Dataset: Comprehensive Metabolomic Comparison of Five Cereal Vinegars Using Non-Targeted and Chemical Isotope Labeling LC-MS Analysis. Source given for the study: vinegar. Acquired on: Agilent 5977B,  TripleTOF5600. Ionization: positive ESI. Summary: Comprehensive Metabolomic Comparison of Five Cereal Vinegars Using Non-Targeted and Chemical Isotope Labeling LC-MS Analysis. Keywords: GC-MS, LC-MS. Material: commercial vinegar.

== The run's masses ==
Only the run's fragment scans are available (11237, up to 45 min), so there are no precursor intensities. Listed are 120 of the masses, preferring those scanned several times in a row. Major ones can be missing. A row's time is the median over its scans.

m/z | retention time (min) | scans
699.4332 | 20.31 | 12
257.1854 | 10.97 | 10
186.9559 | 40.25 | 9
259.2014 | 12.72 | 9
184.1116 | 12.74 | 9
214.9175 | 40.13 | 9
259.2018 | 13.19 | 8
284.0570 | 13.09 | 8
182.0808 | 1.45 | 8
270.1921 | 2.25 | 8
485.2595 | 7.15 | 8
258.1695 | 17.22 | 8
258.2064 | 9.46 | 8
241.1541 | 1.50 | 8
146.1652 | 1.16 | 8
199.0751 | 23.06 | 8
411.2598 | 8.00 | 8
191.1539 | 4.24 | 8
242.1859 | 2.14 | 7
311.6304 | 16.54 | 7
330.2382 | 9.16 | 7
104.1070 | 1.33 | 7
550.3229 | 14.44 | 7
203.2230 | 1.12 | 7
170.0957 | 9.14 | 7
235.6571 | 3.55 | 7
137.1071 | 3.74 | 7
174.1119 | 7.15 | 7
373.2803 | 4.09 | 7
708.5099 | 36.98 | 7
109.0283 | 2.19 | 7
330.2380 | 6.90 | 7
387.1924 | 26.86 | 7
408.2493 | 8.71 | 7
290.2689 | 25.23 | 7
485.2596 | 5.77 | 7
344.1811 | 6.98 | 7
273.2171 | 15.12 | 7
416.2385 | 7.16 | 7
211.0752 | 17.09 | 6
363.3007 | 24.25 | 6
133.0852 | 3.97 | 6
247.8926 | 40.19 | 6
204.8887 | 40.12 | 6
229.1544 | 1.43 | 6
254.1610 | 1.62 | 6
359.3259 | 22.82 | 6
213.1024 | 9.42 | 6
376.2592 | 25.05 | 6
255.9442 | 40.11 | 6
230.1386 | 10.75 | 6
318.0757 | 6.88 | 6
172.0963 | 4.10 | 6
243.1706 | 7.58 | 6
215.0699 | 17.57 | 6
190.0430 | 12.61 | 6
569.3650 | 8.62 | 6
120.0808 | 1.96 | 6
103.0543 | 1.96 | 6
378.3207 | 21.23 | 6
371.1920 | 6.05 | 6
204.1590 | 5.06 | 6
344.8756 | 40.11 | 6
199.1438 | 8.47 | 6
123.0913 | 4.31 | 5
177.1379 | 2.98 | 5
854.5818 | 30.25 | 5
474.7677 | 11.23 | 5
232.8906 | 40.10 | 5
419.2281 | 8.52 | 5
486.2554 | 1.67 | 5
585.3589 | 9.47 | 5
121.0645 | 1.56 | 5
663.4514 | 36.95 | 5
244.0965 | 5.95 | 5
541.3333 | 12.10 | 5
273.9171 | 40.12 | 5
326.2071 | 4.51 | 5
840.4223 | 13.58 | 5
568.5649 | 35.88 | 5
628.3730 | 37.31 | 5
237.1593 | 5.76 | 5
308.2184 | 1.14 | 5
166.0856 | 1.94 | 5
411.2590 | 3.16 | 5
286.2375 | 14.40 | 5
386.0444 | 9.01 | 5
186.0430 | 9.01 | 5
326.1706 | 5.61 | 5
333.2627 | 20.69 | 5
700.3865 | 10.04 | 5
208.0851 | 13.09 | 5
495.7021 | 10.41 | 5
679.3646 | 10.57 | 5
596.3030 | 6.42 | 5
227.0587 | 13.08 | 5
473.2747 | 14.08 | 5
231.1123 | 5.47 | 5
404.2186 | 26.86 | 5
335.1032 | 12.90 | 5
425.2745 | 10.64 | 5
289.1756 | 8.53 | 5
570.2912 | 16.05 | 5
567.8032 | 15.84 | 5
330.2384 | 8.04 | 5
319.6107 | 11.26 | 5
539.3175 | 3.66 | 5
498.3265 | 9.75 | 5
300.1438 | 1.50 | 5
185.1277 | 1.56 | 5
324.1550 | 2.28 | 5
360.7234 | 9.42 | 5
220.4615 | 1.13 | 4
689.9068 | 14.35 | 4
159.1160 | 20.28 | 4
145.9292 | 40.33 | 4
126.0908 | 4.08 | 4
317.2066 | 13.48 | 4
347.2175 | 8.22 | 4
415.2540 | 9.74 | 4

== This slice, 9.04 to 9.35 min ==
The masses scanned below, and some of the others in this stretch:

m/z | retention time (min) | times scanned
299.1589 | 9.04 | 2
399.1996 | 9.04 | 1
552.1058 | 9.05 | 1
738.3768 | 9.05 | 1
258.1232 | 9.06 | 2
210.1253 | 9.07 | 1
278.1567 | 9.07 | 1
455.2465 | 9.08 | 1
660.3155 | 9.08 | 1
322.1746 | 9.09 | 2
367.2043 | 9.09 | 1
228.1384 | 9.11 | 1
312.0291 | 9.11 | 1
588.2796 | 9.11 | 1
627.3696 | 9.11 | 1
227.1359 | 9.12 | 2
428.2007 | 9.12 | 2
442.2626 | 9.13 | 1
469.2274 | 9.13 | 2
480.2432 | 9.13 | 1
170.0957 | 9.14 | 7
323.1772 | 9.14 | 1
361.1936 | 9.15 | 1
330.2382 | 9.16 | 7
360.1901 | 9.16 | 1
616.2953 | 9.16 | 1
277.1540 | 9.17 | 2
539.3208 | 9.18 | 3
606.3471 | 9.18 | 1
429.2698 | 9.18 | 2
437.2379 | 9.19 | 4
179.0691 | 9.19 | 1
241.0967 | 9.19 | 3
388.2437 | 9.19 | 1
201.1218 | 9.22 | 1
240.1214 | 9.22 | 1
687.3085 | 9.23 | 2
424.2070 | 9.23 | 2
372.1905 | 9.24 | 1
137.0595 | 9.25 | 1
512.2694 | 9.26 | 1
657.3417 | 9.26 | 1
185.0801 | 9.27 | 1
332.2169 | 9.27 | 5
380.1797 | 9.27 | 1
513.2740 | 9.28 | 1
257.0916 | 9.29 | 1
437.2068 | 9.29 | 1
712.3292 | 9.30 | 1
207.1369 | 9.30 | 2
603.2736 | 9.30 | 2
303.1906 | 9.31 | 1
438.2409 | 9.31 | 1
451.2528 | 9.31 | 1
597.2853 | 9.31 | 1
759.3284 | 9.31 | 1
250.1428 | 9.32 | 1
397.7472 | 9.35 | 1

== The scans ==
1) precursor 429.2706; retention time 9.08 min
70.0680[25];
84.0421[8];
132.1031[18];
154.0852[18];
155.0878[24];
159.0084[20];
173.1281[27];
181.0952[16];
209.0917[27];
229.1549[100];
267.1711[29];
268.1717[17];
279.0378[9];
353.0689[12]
Tentative composition C20H37N4O6+.
Peak formulas, by exact mass: 268.1717 C18H22NO+; 267.1711 C14H23N2O3+; 229.1549 C11H21N2O3+; 209.0917 C10H13N2O3+; 173.1281 C8H17N2O2+; 154.0852 C6H10N4O+•; 132.1031 C6H14NO2+

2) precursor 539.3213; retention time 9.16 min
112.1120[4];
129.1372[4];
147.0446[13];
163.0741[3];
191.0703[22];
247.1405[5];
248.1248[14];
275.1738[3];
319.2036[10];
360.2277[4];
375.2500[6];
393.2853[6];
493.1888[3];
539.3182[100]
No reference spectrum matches. Tentative formulas, best first: C30H43N4O5+ 0.35. Low-mass fragments fit 112.1120 C7H14N+.

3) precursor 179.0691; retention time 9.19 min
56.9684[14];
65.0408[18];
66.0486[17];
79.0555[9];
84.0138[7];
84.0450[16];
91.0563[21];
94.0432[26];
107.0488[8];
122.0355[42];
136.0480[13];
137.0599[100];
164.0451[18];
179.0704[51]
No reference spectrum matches. No formula scored well. Mass differences fit C2H2O to 137.0599. Low-mass fragments fit 84.0450 C4H6NO+.

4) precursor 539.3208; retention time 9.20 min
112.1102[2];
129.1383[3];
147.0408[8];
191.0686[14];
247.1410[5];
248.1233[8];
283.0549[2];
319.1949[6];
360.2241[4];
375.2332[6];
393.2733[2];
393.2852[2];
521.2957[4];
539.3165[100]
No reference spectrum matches. No formula scored well. Low-mass fragments fit 129.1383 C7H17N2+.

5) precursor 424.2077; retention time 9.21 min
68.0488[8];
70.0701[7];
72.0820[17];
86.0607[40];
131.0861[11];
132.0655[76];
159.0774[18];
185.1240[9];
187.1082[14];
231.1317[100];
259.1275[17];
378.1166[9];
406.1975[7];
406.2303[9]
C20H30N3O7+; most likely C20H29N3O7 as [M+H]+. No structure assigned. Likely class: Carboxylic acids and derivatives.
Peak formulas, by exact mass: 406.1975 C20H28N3O6+ (H2O lost); 259.1275 C11H19N2O5+; 187.1082 C8H15N2O3+; 159.0774 C6H11N2O3+; 132.0655 C5H10NO3+; 131.0861 C10H11+; 86.0607 C4H8NO+; 72.0820 C4H10N+; 68.0488 C4H6N+

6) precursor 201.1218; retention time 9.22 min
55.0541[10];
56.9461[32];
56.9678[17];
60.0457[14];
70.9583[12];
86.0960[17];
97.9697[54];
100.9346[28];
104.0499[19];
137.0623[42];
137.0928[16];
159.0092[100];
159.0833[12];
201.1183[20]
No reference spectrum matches. No formula scored well. Low-mass fragments fit 86.0960 C5H12N+, 55.0541 C4H7+.

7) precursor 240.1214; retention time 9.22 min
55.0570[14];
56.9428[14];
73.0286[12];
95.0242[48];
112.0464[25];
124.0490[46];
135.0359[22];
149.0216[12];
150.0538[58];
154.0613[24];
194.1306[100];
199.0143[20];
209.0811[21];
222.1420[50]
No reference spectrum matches. No formula scored well. Mass differences fit CH5N to 209.0811. Low-mass fragments fit 73.0286 C3H5O2+.

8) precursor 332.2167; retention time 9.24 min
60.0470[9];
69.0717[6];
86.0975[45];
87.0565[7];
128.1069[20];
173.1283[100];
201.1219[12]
C15H30N3O5+; most likely C15H29N3O5 as [M+H]+. No structure assigned. Likely class: Carboxylic acids and derivatives.
Peak formulas, by exact mass: 173.1283 C8H17N2O2+; 128.1069 C7H14NO+; 87.0565 C3H7N2O+; 86.0975 C5H12N+
Candidates for C15H29N3O5 [M+H]+, with the chance of each: 16% Ser-Ile-Ile, CCC(C)C(NC(=O)C(NC(=O)C(N)CO)C(C)CC)C(=O)O; 10% Ser-Ile-Leu, CCC(C)C(NC(=O)C(N)CO)C(=O)NC(CC(C)C)C(=O)O; 4% Ser-Leu-Leu, CC(C)CC(NC(=O)C(CC(C)C)NC(=O)C(N)CO)C(=O)O; 4% Ser-Leu-Ile, CCC(C)C(NC(=O)C(CC(C)C)NC(=O)C(N)CO)C(=O)O; 66% other

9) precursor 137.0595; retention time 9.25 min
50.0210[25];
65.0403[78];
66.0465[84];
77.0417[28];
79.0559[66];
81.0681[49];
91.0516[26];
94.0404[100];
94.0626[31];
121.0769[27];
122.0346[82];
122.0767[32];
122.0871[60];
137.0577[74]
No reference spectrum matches. No formula scored well. Low-mass fragments fit 122.0346 C5H4N3O+.

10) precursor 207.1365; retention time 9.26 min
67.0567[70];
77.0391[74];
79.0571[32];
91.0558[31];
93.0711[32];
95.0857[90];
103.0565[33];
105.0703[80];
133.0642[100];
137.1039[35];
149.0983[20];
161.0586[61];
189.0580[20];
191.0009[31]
Ion formula C13H19O2+; adduct and structure open.

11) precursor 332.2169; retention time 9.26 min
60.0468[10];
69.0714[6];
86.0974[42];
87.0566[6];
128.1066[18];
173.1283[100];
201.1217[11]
C15H30N3O5+; most likely C15H29N3O5 as [M+H]+. No structure assigned. Likely class: Carboxylic acids and derivatives.
Peak formulas, by exact mass: 173.1283 C8H17N2O2+; 128.1066 C7H14NO+; 86.0974 C5H12N+
Candidates for C15H29N3O5 [M+H]+, with the chance of each: 16% Ser-Ile-Ile, CCC(C)C(NC(=O)C(NC(=O)C(N)CO)C(C)CC)C(=O)O; 10% Ser-Ile-Leu, CCC(C)C(NC(=O)C(N)CO)C(=O)NC(CC(C)C)C(=O)O; 4% Ser-Leu-Leu, CC(C)CC(NC(=O)C(CC(C)C)NC(=O)C(N)CO)C(=O)O; 4% Ser-Leu-Ile, CCC(C)C(NC(=O)C(CC(C)C)NC(=O)C(N)CO)C(=O)O; 66% other

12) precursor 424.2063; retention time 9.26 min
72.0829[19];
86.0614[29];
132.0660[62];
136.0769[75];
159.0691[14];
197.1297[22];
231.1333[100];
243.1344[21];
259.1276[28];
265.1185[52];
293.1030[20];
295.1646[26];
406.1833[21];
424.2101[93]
Tentative composition C20H30N3O7+.
Peak formulas, by exact mass: 424.2101 C20H30N3O7+ (precursor); 295.1646 C15H23N2O4+; 293.1030 C15H17O6+; 265.1185 C13H17N2O4+; 259.1276 C11H19N2O5+; 243.1344 C11H19N2O4+; 231.1333 C10H19N2O4+; 197.1297 C10H17N2O2+; 159.0691 C10H9NO+•; 136.0769 C8H10NO+; 132.0660 C5H10NO3+
Candidates for C20H29N3O7 [M+H]+, with the chance of each: 13% Glu-Tyr-Leu, CC(C)CC(NC(=O)C(Cc1ccc(O)cc1)NC(=O)C(N)CCC(=O)O)C(=O)O; 10% Glu-Tyr-Ile, CCC(C)C(NC(=O)C(Cc1ccc(O)cc1)NC(=O)C(N)CCC(=O)O)C(=O)O; 4% CCCCC(N)C(=O)NC(Cc1ccc(O)cc1)C(=O)NC(CCC(=O)O)C(=O)O; 4% Tyr-Glu-Ile, CCC(C)C(NC(=O)C(CCC(=O)O)NC(=O)C(N)Cc1ccc(O)cc1)C(=O)O; 3% Tyr-Glu-Leu, CC(C)CC(NC(=O)C(CCC(=O)O)NC(=O)C(N)Cc1ccc(O)cc1)C(=O)O; 66% other

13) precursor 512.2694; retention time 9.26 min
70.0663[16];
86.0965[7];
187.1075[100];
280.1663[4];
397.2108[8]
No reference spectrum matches. No formula scored well. Low-mass fragments fit 86.0965 C5H12N+, 70.0663 C4H8N+.

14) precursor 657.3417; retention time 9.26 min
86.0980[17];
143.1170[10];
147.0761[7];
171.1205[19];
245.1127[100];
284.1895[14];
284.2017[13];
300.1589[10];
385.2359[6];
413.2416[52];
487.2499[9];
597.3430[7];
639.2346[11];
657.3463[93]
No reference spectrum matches. No formula scored well. Low-mass fragments fit 147.0761 C5H11N2O3+.

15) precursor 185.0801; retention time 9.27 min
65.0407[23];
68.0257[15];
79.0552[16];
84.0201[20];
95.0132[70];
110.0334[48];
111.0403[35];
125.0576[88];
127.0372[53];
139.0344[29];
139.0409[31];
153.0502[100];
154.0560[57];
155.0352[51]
Ion formula C9H13O4+; adduct and structure open. Much of the strong signal is not assigned to this ion.

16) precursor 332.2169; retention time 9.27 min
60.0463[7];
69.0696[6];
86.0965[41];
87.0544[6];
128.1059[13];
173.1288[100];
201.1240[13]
C15H30N3O5+; most likely C15H29N3O5 as [M+H]+. No structure assigned. Likely class: Carboxylic acids and derivatives.
Peak formulas, by exact mass: 201.1240 C9H17N2O3+; 173.1288 C8H17N2O2+; 87.0544 C3H7N2O+; 86.0965 C5H12N+; 69.0696 C5H9+
Candidates for C15H29N3O5 [M+H]+, with the chance of each: 16% Ser-Ile-Ile, CCC(C)C(NC(=O)C(NC(=O)C(N)CO)C(C)CC)C(=O)O; 10% Ser-Ile-Leu, CCC(C)C(NC(=O)C(N)CO)C(=O)NC(CC(C)C)C(=O)O; 4% Ser-Leu-Leu, CC(C)CC(NC(=O)C(CC(C)C)NC(=O)C(N)CO)C(=O)O; 4% Ser-Leu-Ile, CCC(C)C(NC(=O)C(CC(C)C)NC(=O)C(N)CO)C(=O)O; 66% other

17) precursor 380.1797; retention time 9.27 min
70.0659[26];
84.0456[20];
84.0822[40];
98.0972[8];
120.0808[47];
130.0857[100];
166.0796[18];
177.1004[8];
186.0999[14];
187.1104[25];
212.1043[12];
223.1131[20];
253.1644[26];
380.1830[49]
C18H26N3O6+; most likely C18H25N3O6 as [M+H]+. No structure assigned. This scan alone may not settle the call.
Peak formulas, by exact mass: 380.1830 C18H26N3O6+ (precursor); 223.1131 C16H15O+; 212.1043 C9H14N3O3+; 187.1104 C11H13N3+•; 130.0857 C6H12NO2+; 120.0808 C8H10N+; 98.0972 C6H12N+; 84.0456 C4H6NO+; 70.0659 C4H8N+

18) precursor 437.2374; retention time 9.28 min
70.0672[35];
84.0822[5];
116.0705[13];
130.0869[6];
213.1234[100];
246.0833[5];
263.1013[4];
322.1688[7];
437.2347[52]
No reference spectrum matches. No formula scored well. Low-mass fragments fit 130.0869 C6H12NO2+, 116.0705 C5H10NO2+.

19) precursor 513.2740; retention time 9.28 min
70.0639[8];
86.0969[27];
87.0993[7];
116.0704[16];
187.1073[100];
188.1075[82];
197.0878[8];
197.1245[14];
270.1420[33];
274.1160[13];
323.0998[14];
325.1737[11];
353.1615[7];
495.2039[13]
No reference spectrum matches. No formula scored well. Low-mass fragments fit 116.0704 C5H10NO2+, 86.0969 C5H12N+.

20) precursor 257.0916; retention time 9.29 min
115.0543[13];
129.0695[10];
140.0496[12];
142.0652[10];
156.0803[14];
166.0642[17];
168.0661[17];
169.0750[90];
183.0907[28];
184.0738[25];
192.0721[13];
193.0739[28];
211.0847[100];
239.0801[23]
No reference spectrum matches. No formula scored well. Low-mass fragments fit 142.0652 C10H8N+, 129.0695 C10H9+, 115.0543 C9H7+.

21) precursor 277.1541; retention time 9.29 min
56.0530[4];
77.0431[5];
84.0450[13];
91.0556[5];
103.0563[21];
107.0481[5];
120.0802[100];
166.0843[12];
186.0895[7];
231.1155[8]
C15H21N2O3+; most likely C15H20N2O3 as [M+H]+. No structure assigned. This scan alone may not settle the call.
Peak formulas, by exact mass: 120.0802 C8H10N+; 84.0450 C4H6NO+

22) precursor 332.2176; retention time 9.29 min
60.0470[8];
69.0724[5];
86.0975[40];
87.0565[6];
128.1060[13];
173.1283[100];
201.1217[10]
C15H30N3O5+; most likely C15H29N3O5 as [M+H]+. No structure assigned. Likely class: Carboxylic acids and derivatives.
Peak formulas, by exact mass: 173.1283 C8H17N2O2+; 87.0565 C3H7N2O+; 86.0975 C5H12N+
Candidates for C15H29N3O5 [M+H]+, with the chance of each: 16% Ser-Ile-Ile, CCC(C)C(NC(=O)C(NC(=O)C(N)CO)C(C)CC)C(=O)O; 10% Ser-Ile-Leu, CCC(C)C(NC(=O)C(N)CO)C(=O)NC(CC(C)C)C(=O)O; 4% Ser-Leu-Leu, CC(C)CC(NC(=O)C(CC(C)C)NC(=O)C(N)CO)C(=O)O; 4% Ser-Leu-Ile, CCC(C)C(NC(=O)C(CC(C)C)NC(=O)C(N)CO)C(=O)O; 66% other

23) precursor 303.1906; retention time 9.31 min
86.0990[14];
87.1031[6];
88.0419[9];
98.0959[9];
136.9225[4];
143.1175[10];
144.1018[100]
Tentative composition C14H27N2O5+. The call may need more than this one scan.
Peak formulas, by exact mass: 144.1018 C7H14NO2+; 143.1175 C7H15N2O+; 98.0959 C6H12N+

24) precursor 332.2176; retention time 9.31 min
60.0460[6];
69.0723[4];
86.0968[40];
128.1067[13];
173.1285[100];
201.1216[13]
Tentative composition C15H30N3O5+. The call may need more than this one scan.
Peak formulas, by exact mass: 173.1285 C8H17N2O2+; 128.1067 C7H14NO+; 86.0968 C5H12N+

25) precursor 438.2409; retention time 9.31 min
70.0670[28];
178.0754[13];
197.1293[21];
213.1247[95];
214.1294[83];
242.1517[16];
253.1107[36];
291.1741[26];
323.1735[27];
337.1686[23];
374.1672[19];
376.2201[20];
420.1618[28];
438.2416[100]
Ion formula C21H33N4O6+; adduct and structure open. What was isolated is the M+1 isotope of that ion.

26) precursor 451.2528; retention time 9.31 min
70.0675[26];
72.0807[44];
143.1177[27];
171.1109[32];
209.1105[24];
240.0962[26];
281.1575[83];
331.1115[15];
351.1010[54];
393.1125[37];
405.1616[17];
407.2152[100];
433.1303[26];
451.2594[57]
C20H36N4NaO6+; most likely C20H36N4O6 as [M+Na]+. No structure assigned. Another ion of the same compound would help confirm this.
Peak formulas, by exact mass: 407.2152 C19H32N2NaO6+ (CH4N2 lost); 281.1575 C11H22N4NaO3+; 240.0962 C8H15N3NaO4+; 171.1109 C6H16N2NaO2+; 143.1177 C7H15N2O+; 72.0807 C4H10N+

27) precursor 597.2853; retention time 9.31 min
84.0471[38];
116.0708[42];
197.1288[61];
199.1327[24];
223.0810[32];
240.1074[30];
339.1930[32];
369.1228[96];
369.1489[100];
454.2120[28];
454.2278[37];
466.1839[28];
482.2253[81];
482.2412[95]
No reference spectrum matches. No formula scored well. Low-mass fragments fit 116.0708 C5H10NO2+.

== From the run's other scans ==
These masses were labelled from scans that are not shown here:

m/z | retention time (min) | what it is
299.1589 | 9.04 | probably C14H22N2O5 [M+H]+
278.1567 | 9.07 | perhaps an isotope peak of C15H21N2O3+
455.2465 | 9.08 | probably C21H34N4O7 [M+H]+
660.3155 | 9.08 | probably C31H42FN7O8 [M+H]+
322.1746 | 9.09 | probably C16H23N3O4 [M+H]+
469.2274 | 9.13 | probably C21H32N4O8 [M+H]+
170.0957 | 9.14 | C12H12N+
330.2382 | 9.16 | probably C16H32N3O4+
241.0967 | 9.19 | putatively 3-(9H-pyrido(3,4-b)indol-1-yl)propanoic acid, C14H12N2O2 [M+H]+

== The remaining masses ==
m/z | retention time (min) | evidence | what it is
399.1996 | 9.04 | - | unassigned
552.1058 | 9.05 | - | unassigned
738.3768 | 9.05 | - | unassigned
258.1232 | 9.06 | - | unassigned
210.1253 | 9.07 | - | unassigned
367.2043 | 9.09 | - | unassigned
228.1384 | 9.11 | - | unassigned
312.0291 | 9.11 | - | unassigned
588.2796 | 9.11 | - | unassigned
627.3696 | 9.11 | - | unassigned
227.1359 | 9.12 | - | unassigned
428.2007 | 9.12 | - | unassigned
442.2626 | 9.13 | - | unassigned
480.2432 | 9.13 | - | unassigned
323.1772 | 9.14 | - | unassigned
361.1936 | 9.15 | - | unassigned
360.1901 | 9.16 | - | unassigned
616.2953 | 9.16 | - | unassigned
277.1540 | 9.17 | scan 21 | probably C15H20N2O3 [M+H]+
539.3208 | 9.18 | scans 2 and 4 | unassigned
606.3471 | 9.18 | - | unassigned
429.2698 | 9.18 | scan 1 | tentatively C20H37N4O6+
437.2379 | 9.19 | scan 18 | unassigned
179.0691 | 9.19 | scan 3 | unassigned
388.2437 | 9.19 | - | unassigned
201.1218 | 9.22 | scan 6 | unassigned
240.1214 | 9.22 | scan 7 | unassigned
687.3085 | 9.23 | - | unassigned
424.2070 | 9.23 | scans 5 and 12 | probably C20H29N3O7 [M+H]+
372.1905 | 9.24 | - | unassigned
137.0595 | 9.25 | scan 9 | unassigned
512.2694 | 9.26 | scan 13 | unassigned
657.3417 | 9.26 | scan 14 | unassigned
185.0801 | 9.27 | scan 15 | probably C9H13O4+ (the spectrum may be mixed)
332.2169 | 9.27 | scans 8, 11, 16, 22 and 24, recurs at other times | probably C15H29N3O5 [M+H]+ (perhaps background, or a peak's tail)
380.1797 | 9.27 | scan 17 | probably C18H25N3O6 [M+H]+
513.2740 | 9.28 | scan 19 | unassigned
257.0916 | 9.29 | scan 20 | unassigned
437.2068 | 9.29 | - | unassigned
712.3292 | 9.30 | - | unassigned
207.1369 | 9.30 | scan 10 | probably C13H19O2+
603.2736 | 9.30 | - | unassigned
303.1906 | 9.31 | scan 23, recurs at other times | tentatively C14H27N2O5+ (perhaps background, or a peak's tail)
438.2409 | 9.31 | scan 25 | perhaps an isotope peak of C21H33N4O6+
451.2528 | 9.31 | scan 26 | probably C20H36N4O6 [M+Na]+
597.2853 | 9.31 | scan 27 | unassigned
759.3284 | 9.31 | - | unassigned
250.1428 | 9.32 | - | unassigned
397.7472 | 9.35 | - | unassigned